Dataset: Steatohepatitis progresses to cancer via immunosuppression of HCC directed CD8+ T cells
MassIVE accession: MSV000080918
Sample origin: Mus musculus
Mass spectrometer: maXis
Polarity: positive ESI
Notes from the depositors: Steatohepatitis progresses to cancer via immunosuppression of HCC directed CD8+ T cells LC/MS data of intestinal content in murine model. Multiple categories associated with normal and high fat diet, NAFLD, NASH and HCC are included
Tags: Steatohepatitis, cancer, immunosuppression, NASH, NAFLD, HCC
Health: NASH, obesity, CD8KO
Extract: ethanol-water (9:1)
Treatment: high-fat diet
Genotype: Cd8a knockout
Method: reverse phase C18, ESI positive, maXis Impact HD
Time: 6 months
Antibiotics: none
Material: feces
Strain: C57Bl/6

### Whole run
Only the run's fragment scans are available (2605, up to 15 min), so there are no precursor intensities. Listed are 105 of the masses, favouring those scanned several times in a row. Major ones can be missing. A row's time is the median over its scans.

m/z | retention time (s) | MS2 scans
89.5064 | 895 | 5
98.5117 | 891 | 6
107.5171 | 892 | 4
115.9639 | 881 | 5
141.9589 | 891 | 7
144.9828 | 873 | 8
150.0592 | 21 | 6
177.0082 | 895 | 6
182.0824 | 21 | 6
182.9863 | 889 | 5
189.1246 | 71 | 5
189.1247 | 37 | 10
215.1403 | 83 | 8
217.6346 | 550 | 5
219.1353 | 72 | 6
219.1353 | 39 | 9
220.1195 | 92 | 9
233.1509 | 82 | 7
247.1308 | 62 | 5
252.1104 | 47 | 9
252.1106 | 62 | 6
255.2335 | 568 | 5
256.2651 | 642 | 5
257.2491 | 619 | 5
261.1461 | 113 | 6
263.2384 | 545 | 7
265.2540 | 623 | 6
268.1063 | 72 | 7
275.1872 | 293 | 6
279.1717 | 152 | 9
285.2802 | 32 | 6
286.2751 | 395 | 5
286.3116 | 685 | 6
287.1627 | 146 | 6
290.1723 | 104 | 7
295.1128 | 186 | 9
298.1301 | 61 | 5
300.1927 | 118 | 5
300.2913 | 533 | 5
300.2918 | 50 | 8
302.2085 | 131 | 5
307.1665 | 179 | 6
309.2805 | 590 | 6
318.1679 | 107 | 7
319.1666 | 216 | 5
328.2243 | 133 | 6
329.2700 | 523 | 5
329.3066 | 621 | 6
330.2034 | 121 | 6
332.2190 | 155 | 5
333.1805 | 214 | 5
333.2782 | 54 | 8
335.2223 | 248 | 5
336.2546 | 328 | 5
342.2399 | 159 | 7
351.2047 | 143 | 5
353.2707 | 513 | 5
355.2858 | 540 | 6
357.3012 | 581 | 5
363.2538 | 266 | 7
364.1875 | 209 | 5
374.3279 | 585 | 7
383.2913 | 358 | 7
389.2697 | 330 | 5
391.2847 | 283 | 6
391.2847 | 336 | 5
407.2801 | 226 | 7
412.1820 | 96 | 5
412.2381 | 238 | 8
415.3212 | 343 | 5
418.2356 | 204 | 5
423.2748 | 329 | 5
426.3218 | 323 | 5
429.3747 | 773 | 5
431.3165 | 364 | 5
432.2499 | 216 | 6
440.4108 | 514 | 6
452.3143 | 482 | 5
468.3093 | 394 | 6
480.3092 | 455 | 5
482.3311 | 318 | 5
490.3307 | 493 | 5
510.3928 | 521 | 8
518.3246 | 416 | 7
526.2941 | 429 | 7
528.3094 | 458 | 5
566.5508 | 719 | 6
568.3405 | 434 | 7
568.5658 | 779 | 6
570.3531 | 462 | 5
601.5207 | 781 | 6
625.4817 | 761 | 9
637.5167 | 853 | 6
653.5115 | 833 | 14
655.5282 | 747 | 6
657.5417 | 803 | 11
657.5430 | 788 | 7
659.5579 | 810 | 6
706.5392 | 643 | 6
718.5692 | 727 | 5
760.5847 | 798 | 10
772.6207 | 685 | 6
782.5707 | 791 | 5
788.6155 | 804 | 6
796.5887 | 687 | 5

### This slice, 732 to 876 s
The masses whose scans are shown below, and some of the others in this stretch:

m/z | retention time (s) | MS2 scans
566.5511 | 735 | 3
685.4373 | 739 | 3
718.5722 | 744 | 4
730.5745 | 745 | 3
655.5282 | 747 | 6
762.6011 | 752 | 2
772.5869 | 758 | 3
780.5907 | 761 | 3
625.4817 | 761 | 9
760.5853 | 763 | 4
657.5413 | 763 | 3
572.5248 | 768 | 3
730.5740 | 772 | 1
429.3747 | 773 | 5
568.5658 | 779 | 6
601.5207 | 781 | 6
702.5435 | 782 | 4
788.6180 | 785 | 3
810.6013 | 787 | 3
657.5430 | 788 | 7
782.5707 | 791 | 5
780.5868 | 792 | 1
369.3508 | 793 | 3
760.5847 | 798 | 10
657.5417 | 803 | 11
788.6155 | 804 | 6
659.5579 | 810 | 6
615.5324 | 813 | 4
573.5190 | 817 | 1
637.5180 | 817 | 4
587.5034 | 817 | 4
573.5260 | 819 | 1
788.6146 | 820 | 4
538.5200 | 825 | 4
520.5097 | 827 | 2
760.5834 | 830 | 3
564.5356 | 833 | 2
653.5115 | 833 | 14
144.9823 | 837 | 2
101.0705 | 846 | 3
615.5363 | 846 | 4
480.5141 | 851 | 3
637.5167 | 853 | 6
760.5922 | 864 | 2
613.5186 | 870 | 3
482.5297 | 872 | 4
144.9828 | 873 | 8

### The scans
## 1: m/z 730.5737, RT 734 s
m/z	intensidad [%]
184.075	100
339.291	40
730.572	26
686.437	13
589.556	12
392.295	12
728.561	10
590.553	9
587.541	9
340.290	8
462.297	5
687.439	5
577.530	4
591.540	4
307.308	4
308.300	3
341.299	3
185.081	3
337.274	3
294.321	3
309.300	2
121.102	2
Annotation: The ion is C41H81NO7P+.
Peak assignments:
- 730.572 C41H81NO7P+ precursor
- 590.553 C38H72NO3+
- 589.556 C39H73O3+
- 587.541 C39H71O3+
- 462.297 C23H45NO6P+
- 339.291 C21H39O3+

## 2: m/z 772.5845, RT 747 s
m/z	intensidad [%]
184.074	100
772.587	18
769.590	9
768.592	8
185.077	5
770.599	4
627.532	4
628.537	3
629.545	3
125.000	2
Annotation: The ion is C43H83NO8P+.

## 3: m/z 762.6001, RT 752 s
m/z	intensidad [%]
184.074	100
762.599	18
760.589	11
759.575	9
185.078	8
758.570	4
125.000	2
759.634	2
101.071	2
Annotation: Lipid: PC 34:0 (C42H84NO8P, [M+H]+).

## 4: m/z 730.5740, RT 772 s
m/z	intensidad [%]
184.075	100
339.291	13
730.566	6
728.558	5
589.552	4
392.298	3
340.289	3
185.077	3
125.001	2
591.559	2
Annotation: The ion is C41H81NO7P+.
Peak assignments:
- 339.291 C21H39O3+

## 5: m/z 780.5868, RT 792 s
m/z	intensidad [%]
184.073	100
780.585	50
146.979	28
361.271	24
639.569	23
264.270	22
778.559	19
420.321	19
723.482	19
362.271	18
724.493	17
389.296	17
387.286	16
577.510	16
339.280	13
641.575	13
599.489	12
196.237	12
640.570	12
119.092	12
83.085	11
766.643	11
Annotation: Mass differences fit C2H8NO4P to 639.569, C8H13NO5 to 577.510. By mass alone: 83.085 C6H11+. No formula scored well. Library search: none.

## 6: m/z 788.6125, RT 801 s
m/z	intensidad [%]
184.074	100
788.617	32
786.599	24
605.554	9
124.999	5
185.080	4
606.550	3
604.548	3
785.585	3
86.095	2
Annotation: Ion C44H87NO8P+, likely [M+H]+ of C44H86NO8P; structure open. Class: Glycerophospholipids.
Peak assignments:
- 788.617 C44H87NO8P+ precursor
- 605.554 C39H73O4+
- 184.074 C5H15NO4P+
- 124.999 C2H6O4P+

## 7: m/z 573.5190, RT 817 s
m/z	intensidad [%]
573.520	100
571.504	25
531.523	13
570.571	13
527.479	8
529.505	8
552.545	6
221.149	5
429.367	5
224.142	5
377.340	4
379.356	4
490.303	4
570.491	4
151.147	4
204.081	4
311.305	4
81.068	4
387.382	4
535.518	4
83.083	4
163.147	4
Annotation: Tentative composition C36H70NaO3+. This ion alone may not settle the call.

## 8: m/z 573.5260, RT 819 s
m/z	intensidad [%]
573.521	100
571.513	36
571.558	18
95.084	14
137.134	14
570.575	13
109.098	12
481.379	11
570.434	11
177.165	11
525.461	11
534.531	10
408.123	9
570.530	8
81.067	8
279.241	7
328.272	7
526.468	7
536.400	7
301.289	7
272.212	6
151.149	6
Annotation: Tentative composition C36H70NaO3+. This ion alone may not settle the call.

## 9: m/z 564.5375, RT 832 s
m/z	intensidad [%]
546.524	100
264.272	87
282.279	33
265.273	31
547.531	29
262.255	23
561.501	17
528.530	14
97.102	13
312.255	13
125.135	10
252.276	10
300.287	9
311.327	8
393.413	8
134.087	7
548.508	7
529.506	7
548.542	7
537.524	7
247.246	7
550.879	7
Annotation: The fragments point to ceramide: Cer 18:1;O2/18:1, C36H69NO3, [M+H]+.
Peak assignments:
- 548.508 C35H66NO3+ (CH4 lost)
- 546.524 C36H68NO2+ (H2O lost)
- 537.524 C35H69O3+ (HCN lost)
- 393.413 C27H53O+
- 312.255 C18H34NO3+
- 282.279 C18H36NO+
- 262.255 C18H32N+
- 97.102 C7H13+

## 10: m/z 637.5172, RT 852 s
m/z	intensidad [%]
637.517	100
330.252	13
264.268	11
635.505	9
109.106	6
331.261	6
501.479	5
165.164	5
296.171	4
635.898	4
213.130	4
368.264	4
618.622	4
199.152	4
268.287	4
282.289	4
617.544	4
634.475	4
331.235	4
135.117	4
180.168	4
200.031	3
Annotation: Tentative composition C40H70NaO4+. This ion alone may not settle the call.

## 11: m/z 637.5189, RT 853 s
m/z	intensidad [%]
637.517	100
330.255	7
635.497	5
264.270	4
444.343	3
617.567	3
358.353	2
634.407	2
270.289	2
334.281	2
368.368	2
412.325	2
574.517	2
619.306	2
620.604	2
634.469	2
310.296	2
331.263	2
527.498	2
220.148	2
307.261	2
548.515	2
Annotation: Tentative composition C40H70NaO4+. This ion alone may not settle the call.

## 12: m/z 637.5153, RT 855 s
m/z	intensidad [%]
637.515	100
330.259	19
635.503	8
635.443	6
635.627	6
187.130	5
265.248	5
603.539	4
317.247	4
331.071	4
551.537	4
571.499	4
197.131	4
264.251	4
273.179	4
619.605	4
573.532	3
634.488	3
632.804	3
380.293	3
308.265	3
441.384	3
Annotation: Tentative composition C40H70NaO4+. This ion alone may not settle the call.

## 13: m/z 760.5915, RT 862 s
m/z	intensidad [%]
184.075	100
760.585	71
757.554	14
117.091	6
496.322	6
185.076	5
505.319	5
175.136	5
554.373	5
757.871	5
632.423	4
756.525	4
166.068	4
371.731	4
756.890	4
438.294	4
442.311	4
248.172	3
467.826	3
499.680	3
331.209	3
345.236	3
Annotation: [M+H]+ of PC 34:1, C42H82NO8P. This scan alone may not settle the call.
Peak assignments:
- 760.585 C42H83NO8P+ precursor
- 117.091 C6H13O2+

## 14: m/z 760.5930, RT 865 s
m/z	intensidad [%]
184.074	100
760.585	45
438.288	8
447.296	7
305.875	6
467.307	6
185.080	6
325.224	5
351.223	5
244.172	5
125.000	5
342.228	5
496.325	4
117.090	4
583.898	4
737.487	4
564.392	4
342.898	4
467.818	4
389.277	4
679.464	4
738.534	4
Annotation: Tentative composition C42H83NO8P+. Class: Glycerophospholipids.
Peak assignments:
- 760.585 C42H83NO8P+ precursor
- 342.228 C18H32NO5+
- 244.172 C16H22NO+
- 125.000 C2H6O4P+
- 117.090 C6H13O2+

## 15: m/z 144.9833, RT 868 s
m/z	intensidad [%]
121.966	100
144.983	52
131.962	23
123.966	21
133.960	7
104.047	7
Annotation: Tentative composition C5H2N2NaS+. This scan alone may not settle the call. Much of the strong signal is not assigned to this ion.

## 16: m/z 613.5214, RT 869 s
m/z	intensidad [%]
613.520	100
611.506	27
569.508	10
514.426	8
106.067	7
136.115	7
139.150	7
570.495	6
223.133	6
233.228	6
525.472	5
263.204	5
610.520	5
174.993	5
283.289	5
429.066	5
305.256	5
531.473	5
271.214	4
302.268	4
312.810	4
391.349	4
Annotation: Tentative composition C40H69O4+. This scan alone may not settle the call.

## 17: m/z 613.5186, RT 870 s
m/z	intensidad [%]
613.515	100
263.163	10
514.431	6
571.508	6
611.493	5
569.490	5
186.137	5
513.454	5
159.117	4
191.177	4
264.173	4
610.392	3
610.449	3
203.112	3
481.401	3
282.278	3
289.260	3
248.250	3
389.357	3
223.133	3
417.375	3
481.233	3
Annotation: Tentative composition C40H69O4+. This scan alone may not settle the call.

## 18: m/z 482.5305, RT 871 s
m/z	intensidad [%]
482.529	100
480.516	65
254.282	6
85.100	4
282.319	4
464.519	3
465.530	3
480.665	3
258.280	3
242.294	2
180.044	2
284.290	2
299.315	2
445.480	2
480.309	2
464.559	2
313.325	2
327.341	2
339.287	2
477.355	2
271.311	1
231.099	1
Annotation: The ion is C32H68NO+.

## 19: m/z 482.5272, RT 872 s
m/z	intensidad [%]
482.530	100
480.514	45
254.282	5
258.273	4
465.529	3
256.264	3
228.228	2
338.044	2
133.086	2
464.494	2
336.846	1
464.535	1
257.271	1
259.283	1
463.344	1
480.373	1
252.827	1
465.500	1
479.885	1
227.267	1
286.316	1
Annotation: The ion is C32H68NO+. This scan alone may not settle the call.

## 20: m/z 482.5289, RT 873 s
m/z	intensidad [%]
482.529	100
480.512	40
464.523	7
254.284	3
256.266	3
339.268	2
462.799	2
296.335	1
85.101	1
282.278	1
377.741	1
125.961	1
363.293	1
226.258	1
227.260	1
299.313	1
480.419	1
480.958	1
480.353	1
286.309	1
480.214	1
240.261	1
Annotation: The ion is C32H68NO+. This scan alone may not settle the call.

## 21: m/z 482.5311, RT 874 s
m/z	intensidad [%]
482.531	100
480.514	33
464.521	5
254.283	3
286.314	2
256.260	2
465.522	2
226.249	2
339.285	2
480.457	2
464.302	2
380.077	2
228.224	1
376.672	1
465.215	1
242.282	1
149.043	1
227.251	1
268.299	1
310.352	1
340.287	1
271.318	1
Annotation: The ion is C32H68NO+. This scan alone may not settle the call.

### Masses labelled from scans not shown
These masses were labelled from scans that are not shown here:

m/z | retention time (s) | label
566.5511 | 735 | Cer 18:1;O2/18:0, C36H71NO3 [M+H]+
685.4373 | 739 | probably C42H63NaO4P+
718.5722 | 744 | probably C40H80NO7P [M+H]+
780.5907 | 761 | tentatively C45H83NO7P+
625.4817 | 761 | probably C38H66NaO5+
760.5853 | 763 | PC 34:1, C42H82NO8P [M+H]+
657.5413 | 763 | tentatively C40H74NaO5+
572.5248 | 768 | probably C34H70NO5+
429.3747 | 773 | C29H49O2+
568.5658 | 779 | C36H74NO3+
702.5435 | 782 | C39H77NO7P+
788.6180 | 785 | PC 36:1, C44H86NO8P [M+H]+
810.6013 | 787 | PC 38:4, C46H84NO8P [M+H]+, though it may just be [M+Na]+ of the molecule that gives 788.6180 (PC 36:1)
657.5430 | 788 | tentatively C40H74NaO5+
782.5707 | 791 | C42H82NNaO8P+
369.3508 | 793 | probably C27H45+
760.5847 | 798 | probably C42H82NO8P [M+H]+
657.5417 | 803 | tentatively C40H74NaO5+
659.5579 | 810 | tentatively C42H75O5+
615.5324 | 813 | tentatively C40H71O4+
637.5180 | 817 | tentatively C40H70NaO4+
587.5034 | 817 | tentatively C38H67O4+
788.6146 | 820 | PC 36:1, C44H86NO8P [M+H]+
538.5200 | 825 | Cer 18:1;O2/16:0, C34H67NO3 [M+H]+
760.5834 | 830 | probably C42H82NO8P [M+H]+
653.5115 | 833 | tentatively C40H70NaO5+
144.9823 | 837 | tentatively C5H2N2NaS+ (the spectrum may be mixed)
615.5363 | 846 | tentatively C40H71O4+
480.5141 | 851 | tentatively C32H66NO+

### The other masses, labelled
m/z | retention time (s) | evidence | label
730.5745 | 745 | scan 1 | C41H81NO7P+
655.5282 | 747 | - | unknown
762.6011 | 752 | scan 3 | PC 34:0, C42H84NO8P [M+H]+
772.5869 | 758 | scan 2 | C43H83NO8P+
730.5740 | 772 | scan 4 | C41H81NO7P+
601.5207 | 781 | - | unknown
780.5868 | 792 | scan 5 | unknown
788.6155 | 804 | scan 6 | probably C44H86NO8P [M+H]+
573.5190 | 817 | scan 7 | tentatively C36H70NaO3+
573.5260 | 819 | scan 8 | tentatively C36H70NaO3+
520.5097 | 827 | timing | probably [M+H-H2O]+ of the molecule that gives 538.5200 (Cer 18:1;O2/16:0)
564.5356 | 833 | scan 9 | Cer 18:1;O2/18:1, C36H69NO3 [M+H]+
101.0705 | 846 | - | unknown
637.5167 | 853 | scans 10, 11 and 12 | tentatively C40H70NaO4+
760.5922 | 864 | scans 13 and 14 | likely PC 34:1, C42H82NO8P [M+H]+
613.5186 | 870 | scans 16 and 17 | tentatively C40H69O4+
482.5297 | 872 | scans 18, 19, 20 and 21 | probably C32H68NO+
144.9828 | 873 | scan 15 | tentatively C5H2N2NaS+ (the spectrum may be mixed)

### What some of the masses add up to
- At 825 s, 2 masses probably come from one molecule, Cer 18:1;O2/16:0 (C34H67NO3): 538.5200 [M+H]+ and 520.5097 [M+H-H2O]+.